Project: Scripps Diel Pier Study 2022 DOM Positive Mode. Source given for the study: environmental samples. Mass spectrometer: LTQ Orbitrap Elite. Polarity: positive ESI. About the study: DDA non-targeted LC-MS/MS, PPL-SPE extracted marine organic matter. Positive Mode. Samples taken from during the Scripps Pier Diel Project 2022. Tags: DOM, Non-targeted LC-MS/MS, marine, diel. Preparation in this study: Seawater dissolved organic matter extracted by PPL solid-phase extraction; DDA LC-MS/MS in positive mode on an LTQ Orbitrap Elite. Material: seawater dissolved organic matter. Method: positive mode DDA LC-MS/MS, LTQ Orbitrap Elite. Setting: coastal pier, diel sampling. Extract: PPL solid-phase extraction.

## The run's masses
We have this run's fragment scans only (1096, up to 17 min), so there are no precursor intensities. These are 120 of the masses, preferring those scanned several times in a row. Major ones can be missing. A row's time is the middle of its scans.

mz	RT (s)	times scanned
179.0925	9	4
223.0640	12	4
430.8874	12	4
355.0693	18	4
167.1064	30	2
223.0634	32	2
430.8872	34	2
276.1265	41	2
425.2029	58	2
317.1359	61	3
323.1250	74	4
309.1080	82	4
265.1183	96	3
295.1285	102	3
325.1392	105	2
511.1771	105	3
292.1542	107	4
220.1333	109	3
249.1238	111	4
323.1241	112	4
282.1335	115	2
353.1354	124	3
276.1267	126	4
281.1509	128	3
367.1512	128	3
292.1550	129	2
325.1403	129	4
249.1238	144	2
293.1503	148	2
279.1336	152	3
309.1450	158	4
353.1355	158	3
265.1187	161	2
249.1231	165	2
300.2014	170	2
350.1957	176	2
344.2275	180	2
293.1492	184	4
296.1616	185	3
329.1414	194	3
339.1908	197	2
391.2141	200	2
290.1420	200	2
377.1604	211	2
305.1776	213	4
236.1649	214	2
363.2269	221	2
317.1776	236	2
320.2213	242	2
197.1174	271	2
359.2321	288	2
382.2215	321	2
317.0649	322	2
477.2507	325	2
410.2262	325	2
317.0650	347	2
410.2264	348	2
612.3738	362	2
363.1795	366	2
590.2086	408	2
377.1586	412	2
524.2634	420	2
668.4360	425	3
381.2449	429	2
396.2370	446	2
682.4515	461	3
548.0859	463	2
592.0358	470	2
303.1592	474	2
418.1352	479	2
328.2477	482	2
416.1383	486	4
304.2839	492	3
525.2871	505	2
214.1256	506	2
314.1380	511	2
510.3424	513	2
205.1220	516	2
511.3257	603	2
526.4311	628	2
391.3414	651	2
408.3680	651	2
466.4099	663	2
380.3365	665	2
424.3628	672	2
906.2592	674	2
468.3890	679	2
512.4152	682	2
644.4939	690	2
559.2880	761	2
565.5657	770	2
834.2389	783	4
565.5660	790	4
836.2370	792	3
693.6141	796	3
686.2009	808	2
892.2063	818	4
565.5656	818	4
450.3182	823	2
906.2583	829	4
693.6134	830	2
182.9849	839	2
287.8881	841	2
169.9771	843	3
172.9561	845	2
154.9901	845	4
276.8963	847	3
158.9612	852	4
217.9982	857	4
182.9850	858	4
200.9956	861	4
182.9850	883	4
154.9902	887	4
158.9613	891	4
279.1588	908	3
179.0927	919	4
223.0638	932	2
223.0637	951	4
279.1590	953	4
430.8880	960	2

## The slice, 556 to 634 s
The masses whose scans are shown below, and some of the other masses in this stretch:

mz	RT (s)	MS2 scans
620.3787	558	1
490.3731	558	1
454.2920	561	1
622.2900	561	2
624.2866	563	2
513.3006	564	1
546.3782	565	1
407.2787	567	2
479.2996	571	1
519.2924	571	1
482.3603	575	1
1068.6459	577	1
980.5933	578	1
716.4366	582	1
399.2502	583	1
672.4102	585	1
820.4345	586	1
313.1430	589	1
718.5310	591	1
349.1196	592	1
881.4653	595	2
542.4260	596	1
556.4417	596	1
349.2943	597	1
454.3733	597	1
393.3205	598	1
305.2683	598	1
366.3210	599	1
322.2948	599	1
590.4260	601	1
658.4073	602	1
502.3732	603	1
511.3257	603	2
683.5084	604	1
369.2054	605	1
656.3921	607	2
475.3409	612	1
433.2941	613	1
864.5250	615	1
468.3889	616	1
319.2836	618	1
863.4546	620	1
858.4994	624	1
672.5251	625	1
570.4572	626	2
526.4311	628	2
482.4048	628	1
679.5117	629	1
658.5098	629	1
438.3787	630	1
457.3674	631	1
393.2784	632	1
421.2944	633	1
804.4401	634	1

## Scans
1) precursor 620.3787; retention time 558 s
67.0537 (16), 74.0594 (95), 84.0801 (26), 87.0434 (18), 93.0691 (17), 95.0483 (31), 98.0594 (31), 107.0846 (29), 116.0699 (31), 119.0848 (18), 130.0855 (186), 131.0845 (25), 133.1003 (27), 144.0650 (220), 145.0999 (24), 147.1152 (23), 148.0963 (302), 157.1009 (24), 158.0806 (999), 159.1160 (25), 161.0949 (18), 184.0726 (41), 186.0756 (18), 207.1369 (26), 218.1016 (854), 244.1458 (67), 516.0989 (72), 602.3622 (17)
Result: Formula candidates: C34H54NO9+, score 0.79. Under C34H54NO9+: fragments: 218.1016 C9H16NO5+, 158.0806 C7H12NO3+. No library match.

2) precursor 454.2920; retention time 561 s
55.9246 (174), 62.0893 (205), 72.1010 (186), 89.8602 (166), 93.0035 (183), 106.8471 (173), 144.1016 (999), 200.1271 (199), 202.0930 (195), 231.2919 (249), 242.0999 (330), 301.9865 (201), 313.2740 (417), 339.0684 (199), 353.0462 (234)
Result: LPE 16:0, C21H44NO7P, [M+H]+; lysophosphatidylethanolamine by its class-specific fragments. The spectrum gives chain length, not branching or attachment site.
Peaks:
  144.1016 C7H14NO2+
  200.1271 C10H18NO3+

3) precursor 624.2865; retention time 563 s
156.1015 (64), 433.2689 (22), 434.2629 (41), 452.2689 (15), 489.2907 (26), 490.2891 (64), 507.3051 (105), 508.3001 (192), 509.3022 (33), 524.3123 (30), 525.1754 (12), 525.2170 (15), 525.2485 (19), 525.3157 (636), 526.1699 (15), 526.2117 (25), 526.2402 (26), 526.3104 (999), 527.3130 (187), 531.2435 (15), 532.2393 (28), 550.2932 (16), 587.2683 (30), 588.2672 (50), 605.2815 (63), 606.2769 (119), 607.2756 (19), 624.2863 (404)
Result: The ion is best explained as C36H44ClFNO5+.
Peaks:
  156.1015 C8H14NO2+
  490.2891 C35H37FN+
  507.3051 C33H43ClFN+•
  508.3001 C35H39FNO+
  525.3157 C36H42FO2+ loss of H2ClNO3
  526.3104 C35H41FNO2+ loss of CH3ClO3
  588.2672 C36H40ClFNO3+ loss of 2 H2O
  606.2769 C36H42ClFNO4+ loss of H2O
  624.2863 C36H44ClFNO5+ (precursor)

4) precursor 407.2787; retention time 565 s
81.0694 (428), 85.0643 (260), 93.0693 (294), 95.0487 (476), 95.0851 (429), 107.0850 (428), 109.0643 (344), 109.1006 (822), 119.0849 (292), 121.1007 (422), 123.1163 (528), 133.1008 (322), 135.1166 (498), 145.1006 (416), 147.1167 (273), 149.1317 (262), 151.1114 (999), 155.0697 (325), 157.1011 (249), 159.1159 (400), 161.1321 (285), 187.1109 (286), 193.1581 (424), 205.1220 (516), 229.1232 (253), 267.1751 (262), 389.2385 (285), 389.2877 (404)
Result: Composition C24H39O5+; not identified further.
Peaks:
  81.0694 C6H9+
  85.0643 C5H9O+
  93.0693 C7H9+
  95.0487 C6H7O+
  95.0851 C7H11+
  107.0850 C8H11+
  109.0643 C7H9O+
  109.1006 C8H13+
  119.0849 C9H11+
  121.1007 C9H13+
  123.1163 C9H15+
  133.1008 C10H13+
  135.1166 C10H15+
  145.1006 C11H13+
  147.1167 C11H15+
  149.1317 C11H17+
  151.1114 C10H15O+
  155.0697 C8H11O3+
  157.1011 C12H13+
  159.1159 C12H15+
  161.1321 C12H17+
  187.1109 C13H15O+
  193.1581 C13H21O+
  205.1220 C13H17O2+

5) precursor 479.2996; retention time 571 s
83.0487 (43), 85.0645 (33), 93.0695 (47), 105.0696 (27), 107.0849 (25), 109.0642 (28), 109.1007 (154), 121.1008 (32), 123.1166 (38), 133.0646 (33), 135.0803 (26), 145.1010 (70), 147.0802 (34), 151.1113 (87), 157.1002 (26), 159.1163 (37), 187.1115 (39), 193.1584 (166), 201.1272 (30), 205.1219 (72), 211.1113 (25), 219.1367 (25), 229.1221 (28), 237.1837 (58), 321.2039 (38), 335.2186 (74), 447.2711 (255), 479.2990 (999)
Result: Best ion formula, uncertain: C27H43O7+.
Peaks:
  83.0487 C5H7O+
  85.0645 C5H9O+
  93.0695 C7H9+
  105.0696 C8H9+
  107.0849 C8H11+
  109.0642 C7H9O+
  109.1007 C8H13+
  121.1008 C9H13+
  123.1166 C9H15+
  133.0646 C9H9O+
  135.0803 C9H11O+
  145.1010 C11H13+
  147.0802 C10H11O+
  151.1113 C10H15O+
  157.1002 C12H13+
  159.1163 C12H15+
  187.1115 C13H15O+
  193.1584 C13H21O+
  201.1272 C14H17O+
  205.1219 C13H17O2+
  211.1113 C15H15O+
  219.1367 C14H19O2+
  229.1221 C15H17O2+
  237.1837 C15H25O2+
  321.2039 C19H29O4+
  447.2711 C26H39O6+ loss of CH4O
  479.2990 C27H43O7+ (precursor)

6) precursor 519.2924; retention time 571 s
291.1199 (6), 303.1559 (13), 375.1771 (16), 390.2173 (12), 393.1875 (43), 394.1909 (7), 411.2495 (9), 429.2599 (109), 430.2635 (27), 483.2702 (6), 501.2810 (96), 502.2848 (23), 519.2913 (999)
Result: C27H44NaO8+; most likely C27H44O8 as [M+Na]+. No structure assigned.
Peaks:
  291.1199 C14H20NaO5+
  303.1559 C16H24NaO4+
  375.1771 C19H28NaO6+
  393.1875 C19H30NaO7+
  411.2495 C24H36NaO4+
  429.2599 C24H38NaO5+ loss of C3H6O3
  501.2810 C27H42NaO7+ loss of H2O
  519.2913 C27H44NaO8+ (precursor)

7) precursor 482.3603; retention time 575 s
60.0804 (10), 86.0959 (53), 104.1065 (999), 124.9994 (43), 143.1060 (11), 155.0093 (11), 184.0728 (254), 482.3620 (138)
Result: Lipid LPC O-16:0 (C24H52NO6P, [M+H]+), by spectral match. The spectrum gives chain length, not branching or attachment site. (ether lysophosphatidylcholine).
Peaks:
  60.0804 C3H10N+
  86.0959 C5H12N+
  104.1065 C5H14NO+
  124.9994 C2H6O4P+
  184.0728 C5H15NO4P+
  482.3620 C24H53NO6P+ (precursor)

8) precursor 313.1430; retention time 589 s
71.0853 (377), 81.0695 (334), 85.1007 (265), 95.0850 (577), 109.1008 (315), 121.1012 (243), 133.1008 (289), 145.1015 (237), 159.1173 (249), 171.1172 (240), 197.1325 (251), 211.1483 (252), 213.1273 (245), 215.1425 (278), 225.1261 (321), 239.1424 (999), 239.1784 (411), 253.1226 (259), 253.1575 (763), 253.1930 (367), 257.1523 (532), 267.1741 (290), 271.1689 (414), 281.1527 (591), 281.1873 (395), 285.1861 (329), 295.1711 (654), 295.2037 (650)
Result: Composition C19H21O4+; not identified further.
Peaks:
  71.0853 C5H11+
  81.0695 C6H9+
  85.1007 C6H13+
  95.0850 C7H11+
  109.1008 C8H13+
  121.1012 C9H13+
  133.1008 C10H13+
  145.1015 C11H13+
  197.1325 C15H17+
  213.1273 C15H17O+
  215.1425 C15H19O+ loss of C4H2O3
  225.1261 C16H17O+ loss of C3H4O3
  239.1424 C17H19O+ loss of C2H2O3
  257.1523 C17H21O2+ loss of C2O2

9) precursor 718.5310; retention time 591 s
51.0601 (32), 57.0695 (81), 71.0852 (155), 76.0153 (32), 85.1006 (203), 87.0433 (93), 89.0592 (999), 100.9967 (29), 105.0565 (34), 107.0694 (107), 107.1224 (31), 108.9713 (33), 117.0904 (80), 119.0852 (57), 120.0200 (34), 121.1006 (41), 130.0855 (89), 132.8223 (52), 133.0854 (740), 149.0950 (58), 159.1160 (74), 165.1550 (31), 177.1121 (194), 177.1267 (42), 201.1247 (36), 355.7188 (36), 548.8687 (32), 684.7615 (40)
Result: C35H76NO13+; most likely C35H72O13 as [M+NH4]+. No structure assigned. Class: Organooxygen compounds.
Chance of each structure for C35H72O13 [M+NH4]+:
  CCCCCCCCCCCOCCOCCOCCOCCOCCOCCOCCOCCOCCOCCOCCOCCO, p=0.48
  something else, p=0.52
Peaks:
  57.0695 C4H9+
  71.0852 C5H11+
  85.1006 C6H13+
  87.0433 C4H7O2+
  89.0592 C4H9O2+
  107.0694 C4H11O3+
  117.0904 C6H13O2+
  119.0852 C9H11+
  121.1006 C9H13+
  133.0854 C6H13O3+
  149.0950 C10H13O+
  159.1160 C12H15+
  177.1121 C8H17O4+
  177.1267 C12H17O+

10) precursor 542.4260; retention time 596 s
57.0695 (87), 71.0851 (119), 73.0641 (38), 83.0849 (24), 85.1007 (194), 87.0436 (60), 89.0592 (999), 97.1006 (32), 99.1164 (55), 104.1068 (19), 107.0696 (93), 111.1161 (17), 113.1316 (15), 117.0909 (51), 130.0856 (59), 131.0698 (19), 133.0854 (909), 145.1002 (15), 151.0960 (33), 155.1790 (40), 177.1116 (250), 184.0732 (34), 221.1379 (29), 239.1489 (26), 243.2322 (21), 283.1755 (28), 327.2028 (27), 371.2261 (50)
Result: Composition C27H60NO9+; not identified further. Class: Organooxygen compounds.
Peaks:
  57.0695 C4H9+
  71.0851 C5H11+
  85.1007 C6H13+
  87.0436 C4H7O2+
  89.0592 C4H9O2+
  99.1164 C7H15+
  107.0696 C4H11O3+
  117.0909 C6H13O2+
  133.0854 C6H13O3+
  177.1116 C8H17O4+
  371.2261 C16H35O9+

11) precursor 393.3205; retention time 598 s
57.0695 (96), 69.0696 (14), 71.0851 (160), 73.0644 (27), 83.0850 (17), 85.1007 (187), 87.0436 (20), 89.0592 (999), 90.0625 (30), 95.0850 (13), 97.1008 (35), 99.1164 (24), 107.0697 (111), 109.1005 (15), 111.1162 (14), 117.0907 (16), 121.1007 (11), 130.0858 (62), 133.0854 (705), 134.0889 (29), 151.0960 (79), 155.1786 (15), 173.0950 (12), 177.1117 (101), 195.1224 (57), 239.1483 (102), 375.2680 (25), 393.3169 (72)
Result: C21H45O6+; most likely C21H44O6 as [M+H]+. No structure assigned. Class: Organooxygen compounds.
Chance of each structure for C21H44O6 [M+H]+:
  2-[2-[2-[2-(2-undecoxyethoxy)ethoxy]ethoxy]ethoxy]ethanol, CCCCCCCCCCCOCCOCCOCCOCCOCCO, p=0.43
  CCCCCCCC(C)CCOCCOCCOCCOCCOCCO, p=0.03
  CCCCCCC(C)CCCOCCOCCOCCOCCOCCO, p=0.03
  something else, p=0.51
Peaks:
  57.0695 C4H9+
  71.0851 C5H11+
  85.1007 C6H13+
  107.0697 C4H11O3+
  151.0960 C6H15O4+
  195.1224 C8H19O5+
  239.1483 C10H23O6+
  393.3169 C21H45O6+ (precursor)

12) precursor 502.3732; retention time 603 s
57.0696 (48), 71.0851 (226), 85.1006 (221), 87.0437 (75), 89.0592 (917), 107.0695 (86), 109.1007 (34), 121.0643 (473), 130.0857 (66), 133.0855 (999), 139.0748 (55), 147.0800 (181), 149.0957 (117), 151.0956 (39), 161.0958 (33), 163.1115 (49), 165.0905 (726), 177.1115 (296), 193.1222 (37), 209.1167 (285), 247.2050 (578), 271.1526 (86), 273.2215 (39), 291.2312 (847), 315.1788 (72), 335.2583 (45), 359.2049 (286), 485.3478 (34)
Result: Composition C27H52NO7+; not identified further. Class: Benzene and substituted derivatives.
Peaks:
  57.0696 C4H9+
  71.0851 C5H11+
  85.1006 C6H13+
  87.0437 C4H7O2+
  107.0695 C4H11O3+
  121.0643 C8H9O+
  139.0748 C8H11O2+
  147.0800 C10H11O+
  149.0957 C10H13O+
  163.1115 C11H15O+
  165.0905 C10H13O2+
  209.1167 C12H17O3+
  247.2050 C17H27O+
  271.1526 C14H23O5+
  315.1788 C16H27O6+
  359.2049 C18H31O7+

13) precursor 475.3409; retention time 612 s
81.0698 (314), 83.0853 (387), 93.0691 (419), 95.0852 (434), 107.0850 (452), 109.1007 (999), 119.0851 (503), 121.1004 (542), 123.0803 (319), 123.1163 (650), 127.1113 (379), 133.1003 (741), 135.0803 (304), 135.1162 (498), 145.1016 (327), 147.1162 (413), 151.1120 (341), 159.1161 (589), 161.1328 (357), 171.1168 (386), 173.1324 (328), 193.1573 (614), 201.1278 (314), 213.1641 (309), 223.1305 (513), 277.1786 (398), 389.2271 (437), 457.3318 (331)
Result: Composition C29H47O5+; not identified further.
Peaks:
  81.0698 C6H9+
  83.0853 C6H11+
  93.0691 C7H9+
  95.0852 C7H11+
  107.0850 C8H11+
  109.1007 C8H13+
  119.0851 C9H11+
  121.1004 C9H13+
  123.0803 C8H11O+
  123.1163 C9H15+
  127.1113 C8H15O+
  133.1003 C10H13+
  135.0803 C9H11O+
  135.1162 C10H15+
  145.1016 C11H13+
  147.1162 C11H15+
  151.1120 C10H15O+
  159.1161 C12H15+
  161.1328 C12H17+
  171.1168 C13H15+
  173.1324 C13H17+
  193.1573 C13H21O+
  277.1786 C17H25O3+

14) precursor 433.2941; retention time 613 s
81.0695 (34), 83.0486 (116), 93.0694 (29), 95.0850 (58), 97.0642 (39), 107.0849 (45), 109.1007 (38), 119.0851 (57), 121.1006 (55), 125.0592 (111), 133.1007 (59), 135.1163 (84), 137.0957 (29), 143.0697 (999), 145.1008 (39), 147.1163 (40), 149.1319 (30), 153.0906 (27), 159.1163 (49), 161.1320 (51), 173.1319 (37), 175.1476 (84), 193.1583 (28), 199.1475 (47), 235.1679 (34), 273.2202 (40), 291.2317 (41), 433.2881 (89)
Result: Composition C26H41O5+; not identified further.
Peaks:
  83.0486 C5H7O+
  95.0850 C7H11+
  107.0849 C8H11+
  119.0851 C9H11+
  121.1006 C9H13+
  125.0592 C7H9O2+
  133.1007 C10H13+
  135.1163 C10H15+
  143.0697 C7H11O3+
  147.1163 C11H15+
  159.1163 C12H15+
  161.1320 C12H17+
  175.1476 C13H19+
  199.1475 C15H19+
  291.2317 C19H31O2+
  433.2881 C26H41O5+ (precursor)

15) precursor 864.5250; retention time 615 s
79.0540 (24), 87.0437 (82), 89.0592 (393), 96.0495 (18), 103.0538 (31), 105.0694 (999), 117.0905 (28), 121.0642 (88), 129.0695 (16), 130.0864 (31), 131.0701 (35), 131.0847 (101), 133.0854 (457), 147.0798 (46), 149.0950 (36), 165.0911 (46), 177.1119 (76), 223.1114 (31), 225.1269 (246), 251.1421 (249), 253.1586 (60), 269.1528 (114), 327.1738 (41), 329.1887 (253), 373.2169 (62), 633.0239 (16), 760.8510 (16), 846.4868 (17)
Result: Fragments with one fitting formula: 133.0854 C6H13O3+, 131.0847 C10H11+, 121.0642 C8H9O+, 105.0694 C8H9+, 89.0592 C4H9O2+, 87.0437 C4H7O2+. Commonly read as 133.0854 (polyethylene glycol unit), 89.0592 (polyethylene glycol unit), though other structures fit. Formula: undetermined. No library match.

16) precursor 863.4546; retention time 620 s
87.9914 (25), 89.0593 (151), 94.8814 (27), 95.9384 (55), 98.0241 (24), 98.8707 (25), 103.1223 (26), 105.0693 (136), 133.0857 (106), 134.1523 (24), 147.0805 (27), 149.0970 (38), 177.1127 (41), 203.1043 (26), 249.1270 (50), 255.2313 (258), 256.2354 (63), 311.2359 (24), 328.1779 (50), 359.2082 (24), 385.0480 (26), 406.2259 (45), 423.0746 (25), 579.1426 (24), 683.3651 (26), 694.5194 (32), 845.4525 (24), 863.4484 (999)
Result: C47H68NaO13+; most likely C47H68O13 as [M+Na]+. No structure assigned. This ion alone may not settle the call.
Peaks:
  105.0693 C8H9+
  147.0805 C10H11O+
  203.1043 C11H16NaO2+
  249.1270 C18H17O+
  255.2313 C16H31O2+
  311.2359 C22H31O+
  328.1779 C22H25NaO+•
  406.2259 C28H31NaO+•
  863.4484 C47H68NaO13+ (precursor)

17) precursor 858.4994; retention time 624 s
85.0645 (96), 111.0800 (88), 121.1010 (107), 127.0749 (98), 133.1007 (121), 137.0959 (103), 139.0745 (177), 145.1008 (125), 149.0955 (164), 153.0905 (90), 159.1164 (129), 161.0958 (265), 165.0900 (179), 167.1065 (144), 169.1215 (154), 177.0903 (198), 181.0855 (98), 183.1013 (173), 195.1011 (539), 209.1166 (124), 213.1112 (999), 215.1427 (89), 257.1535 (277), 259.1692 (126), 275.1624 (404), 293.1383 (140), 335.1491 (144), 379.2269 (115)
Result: Elutes with scan 16, and together they fit one molecule, C47H68O13, as [M+Na]+ there and [M+NH4]+ here. The ion is then C47H72NO13+.
Peaks:
  85.0645 C5H9O+
  111.0800 C7H11O+
  133.1007 C10H13+
  139.0745 C8H11O2+
  145.1008 C11H13+
  149.0955 C10H13O+
  159.1164 C12H15+
  161.0958 C11H13O+
  165.0900 C10H13O2+
  167.1065 C10H15O2+
  169.1215 C10H17O2+
  177.0903 C11H13O2+
  183.1013 C10H15O3+
  195.1011 C11H15O3+
  209.1166 C12H17O3+
  213.1112 C11H17O4+
  257.1535 C17H21O2+
  259.1692 C17H23O2+
  275.1624 C17H23O3+
  379.2269 C28H29N+•

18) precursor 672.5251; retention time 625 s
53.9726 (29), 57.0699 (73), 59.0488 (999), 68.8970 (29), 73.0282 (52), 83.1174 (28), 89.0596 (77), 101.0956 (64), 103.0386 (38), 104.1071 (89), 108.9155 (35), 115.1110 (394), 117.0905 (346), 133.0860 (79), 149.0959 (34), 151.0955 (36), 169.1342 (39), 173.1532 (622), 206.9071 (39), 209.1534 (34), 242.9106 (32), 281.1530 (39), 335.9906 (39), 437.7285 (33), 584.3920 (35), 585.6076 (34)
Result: C34H74NO11+; most likely C34H70O11 as [M+NH4]+. No structure assigned. Class: Organooxygen compounds.
Chance of each structure for C34H70O11 [M+NH4]+:
  CCCCOC(C)COC(C)COC(C)COC(C)COC(C)COC(C)COC(C)COC(C)COC(C)COC(C)CO, p=0.20
  CCCCOCC(C)OCC(C)OCC(C)OCC(C)OCC(C)OCC(C)OCC(C)OCC(C)OCC(C)OCC(C)O (in silico), p=0.18
  something else, p=0.62
Peaks:
  57.0699 C4H9+
  59.0488 C3H7O+
  73.0282 C3H5O2+
  89.0596 C4H9O2+
  101.0956 C6H13O+
  115.1110 C7H15O+
  117.0905 C6H13O2+
  133.0860 C6H13O3+
  173.1532 C10H21O2+

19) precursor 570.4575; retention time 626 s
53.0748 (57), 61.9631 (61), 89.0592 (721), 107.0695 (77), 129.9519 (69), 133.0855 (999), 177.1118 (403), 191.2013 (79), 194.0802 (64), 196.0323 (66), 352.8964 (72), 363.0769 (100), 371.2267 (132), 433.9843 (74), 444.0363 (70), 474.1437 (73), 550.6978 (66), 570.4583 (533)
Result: C29H64NO9+; most likely C29H60O9 as [M+NH4]+. No structure assigned. Class: Organooxygen compounds.
Chance of each structure for C29H60O9 [M+NH4]+:
  CCCCCCCCCCCC(C)OCCOCCOCCOCCOCCOCCOCCOCCO, p=0.26
  CCCCCCCCCCCCCOCCOCCOCCOCCOCCOCCOCCOCCO, p=0.14
  CCCCCCCCCCC(CC)OCCOCCOCCOCCOCCOCCOCCOCCO (in silico), p=0.04
  CCCCCCC(CCCCCC)OCCOCCOCCOCCOCCOCCOCCOCCO (in silico), p=0.03
  something else, p=0.53
Peaks:
  89.0592 C4H9O2+
  107.0695 C4H11O3+
  133.0855 C6H13O3+
  177.1118 C8H17O4+
  194.0802 C10H12NO3+
  371.2267 C16H35O9+
  570.4583 C29H64NO9+ (precursor)

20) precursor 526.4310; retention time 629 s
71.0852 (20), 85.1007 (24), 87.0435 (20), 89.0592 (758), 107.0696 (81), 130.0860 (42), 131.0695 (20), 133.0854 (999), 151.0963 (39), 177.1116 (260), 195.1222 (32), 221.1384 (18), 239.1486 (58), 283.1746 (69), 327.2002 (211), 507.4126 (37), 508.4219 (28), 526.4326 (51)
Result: C27H60NO8+; most likely C27H56O8 as [M+NH4]+. No structure assigned. Class: Organooxygen compounds.
Chance of each structure for C27H56O8 [M+NH4]+:
  CCCCCCCCCCCCCOCCOCCOCCOCCOCCOCCOCCO, p=0.19
  CCCCCCCCCCCC(C)OCCOCCOCCOCCOCCOCCOCCO (in silico), p=0.10
  something else, p=0.71
Peaks:
  107.0696 C4H11O3+
  239.1486 C10H23O6+
  283.1746 C12H27O7+
  327.2002 C14H31O8+
  526.4326 C27H60NO8+ (precursor)

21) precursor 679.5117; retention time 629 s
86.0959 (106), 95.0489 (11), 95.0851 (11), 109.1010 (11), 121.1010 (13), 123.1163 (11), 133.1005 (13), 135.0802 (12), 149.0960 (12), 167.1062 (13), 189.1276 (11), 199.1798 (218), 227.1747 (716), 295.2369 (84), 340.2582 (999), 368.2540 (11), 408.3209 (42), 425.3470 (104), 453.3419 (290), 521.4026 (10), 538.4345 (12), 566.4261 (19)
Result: Composition C36H67N6O6+; not identified further. Class: Carboxylic acids and derivatives.
Peaks:
  86.0959 C5H12N+
  199.1798 C11H23N2O+
  227.1747 C12H23N2O2+
  295.2369 C17H31N2O2+
  340.2582 C18H34N3O3+
  408.3209 C23H42N3O3+
  425.3470 C23H45N4O3+
  453.3419 C24H45N4O4+

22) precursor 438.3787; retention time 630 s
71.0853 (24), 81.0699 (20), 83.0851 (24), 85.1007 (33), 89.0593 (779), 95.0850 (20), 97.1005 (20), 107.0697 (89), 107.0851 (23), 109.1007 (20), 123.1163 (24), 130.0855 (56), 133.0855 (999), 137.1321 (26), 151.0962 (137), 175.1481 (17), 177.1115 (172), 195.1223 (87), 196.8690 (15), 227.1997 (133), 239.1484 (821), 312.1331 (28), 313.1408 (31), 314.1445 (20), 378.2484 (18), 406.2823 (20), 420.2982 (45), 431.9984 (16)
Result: C23H52NO6+; most likely C23H48O6 as [M+NH4]+. No structure assigned. Class: Organooxygen compounds.
Chance of each structure for C23H48O6 [M+NH4]+:
  2-[2-[2-[2-(2-tridecoxyethoxy)ethoxy]ethoxy]ethoxy]ethanol, CCCCCCCCCCCCCOCCOCCOCCOCCOCCO, p=0.22
  CCCCCCCCCCCC(C)OCCOCCOCCOCCOCCO (in silico), p=0.05
  something else, p=0.73
Peaks:
  107.0697 C4H11O3+
  151.0962 C6H15O4+
  195.1223 C8H19O5+
  227.1997 C14H27O2+
  239.1484 C10H23O6+

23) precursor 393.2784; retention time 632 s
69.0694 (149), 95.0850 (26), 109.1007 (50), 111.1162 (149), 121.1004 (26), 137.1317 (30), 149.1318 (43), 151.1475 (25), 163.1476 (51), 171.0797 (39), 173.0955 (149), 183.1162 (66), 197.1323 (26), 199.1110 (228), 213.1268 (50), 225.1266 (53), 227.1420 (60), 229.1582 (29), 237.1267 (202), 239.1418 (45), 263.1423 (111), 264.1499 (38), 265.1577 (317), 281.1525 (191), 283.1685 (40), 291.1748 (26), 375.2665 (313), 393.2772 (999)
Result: Composition C27H37O2+; not identified further.
Peaks:
  69.0694 C5H9+
  95.0850 C7H11+
  109.1007 C8H13+
  111.1162 C8H15+
  121.1004 C9H13+
  137.1317 C10H17+
  149.1318 C11H17+
  151.1475 C11H19+
  163.1476 C12H19+
  171.0797 C12H11O+
  173.0955 C12H13O+
  183.1162 C14H15+
  197.1323 C15H17+
  199.1110 C14H15O+
  213.1268 C15H17O+
  225.1266 C16H17O+
  227.1420 C16H19O+
  229.1582 C16H21O+
  237.1267 C17H17O+
  239.1418 C17H19O+
  263.1423 C19H19O+
  264.1499 C19H20O+•
  265.1577 C19H21O+
  281.1525 C19H21O2+
  283.1685 C19H23O2+
  375.2665 C27H35O+ loss of H2O
  393.2772 C27H37O2+ (precursor)

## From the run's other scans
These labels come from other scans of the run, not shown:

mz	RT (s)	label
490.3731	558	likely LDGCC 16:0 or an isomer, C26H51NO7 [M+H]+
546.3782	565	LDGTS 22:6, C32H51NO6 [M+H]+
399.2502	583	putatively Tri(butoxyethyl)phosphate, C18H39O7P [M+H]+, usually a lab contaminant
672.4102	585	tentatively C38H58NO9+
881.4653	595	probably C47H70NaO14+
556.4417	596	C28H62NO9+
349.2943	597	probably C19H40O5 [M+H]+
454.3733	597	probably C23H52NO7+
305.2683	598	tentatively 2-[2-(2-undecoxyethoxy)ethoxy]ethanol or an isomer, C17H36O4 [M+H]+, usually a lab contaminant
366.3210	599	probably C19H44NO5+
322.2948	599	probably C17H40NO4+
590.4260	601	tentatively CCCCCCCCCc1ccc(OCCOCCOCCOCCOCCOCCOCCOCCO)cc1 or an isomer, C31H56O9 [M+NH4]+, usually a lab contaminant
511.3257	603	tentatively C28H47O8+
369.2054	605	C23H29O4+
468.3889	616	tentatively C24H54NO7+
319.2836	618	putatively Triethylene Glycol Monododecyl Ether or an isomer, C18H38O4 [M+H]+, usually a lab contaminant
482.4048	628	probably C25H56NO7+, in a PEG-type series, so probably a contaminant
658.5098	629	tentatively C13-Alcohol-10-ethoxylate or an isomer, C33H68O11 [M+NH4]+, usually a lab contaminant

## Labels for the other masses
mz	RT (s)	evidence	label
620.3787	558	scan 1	no label
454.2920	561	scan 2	LPE 16:0, C21H44NO7P [M+H]+
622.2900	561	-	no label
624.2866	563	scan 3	C36H44ClFNO5+
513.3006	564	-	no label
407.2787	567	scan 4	C24H39O5+
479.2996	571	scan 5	tentatively C27H43O7+
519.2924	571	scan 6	probably C27H44O8 [M+Na]+
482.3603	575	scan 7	putatively LPC O-16:0, C24H52NO6P [M+H]+
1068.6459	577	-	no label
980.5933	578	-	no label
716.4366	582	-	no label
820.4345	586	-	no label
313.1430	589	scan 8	C19H21O4+
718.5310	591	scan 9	probably C35H72O13 [M+NH4]+
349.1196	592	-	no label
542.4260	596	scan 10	C27H60NO9+
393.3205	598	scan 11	probably C21H44O6 [M+H]+
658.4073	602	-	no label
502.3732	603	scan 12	C27H52NO7+
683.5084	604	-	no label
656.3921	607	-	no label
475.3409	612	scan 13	C29H47O5+
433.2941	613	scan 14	C26H41O5+
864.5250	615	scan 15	no label
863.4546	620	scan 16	probably C47H68O13 [M+Na]+
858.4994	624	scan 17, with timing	probably [M+NH4]+ of the molecule that gives 863.4546 (C47H68O13)
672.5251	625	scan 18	probably C34H70O11 [M+NH4]+
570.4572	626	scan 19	probably C29H60O9 [M+NH4]+, in a PEG-type series, so probably a contaminant
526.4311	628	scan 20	probably C27H56O8 [M+NH4]+, in a PEG-type series, so probably a contaminant
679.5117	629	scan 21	C36H67N6O6+
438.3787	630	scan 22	probably C23H48O6 [M+NH4]+, in a PEG-type series, so probably a contaminant
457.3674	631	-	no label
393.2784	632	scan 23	C27H37O2+
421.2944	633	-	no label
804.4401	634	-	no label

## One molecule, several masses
- At 620 s, 2 masses probably come from one molecule, C47H68O13: 863.4546 [M+Na]+ and 858.4994 [M+NH4]+.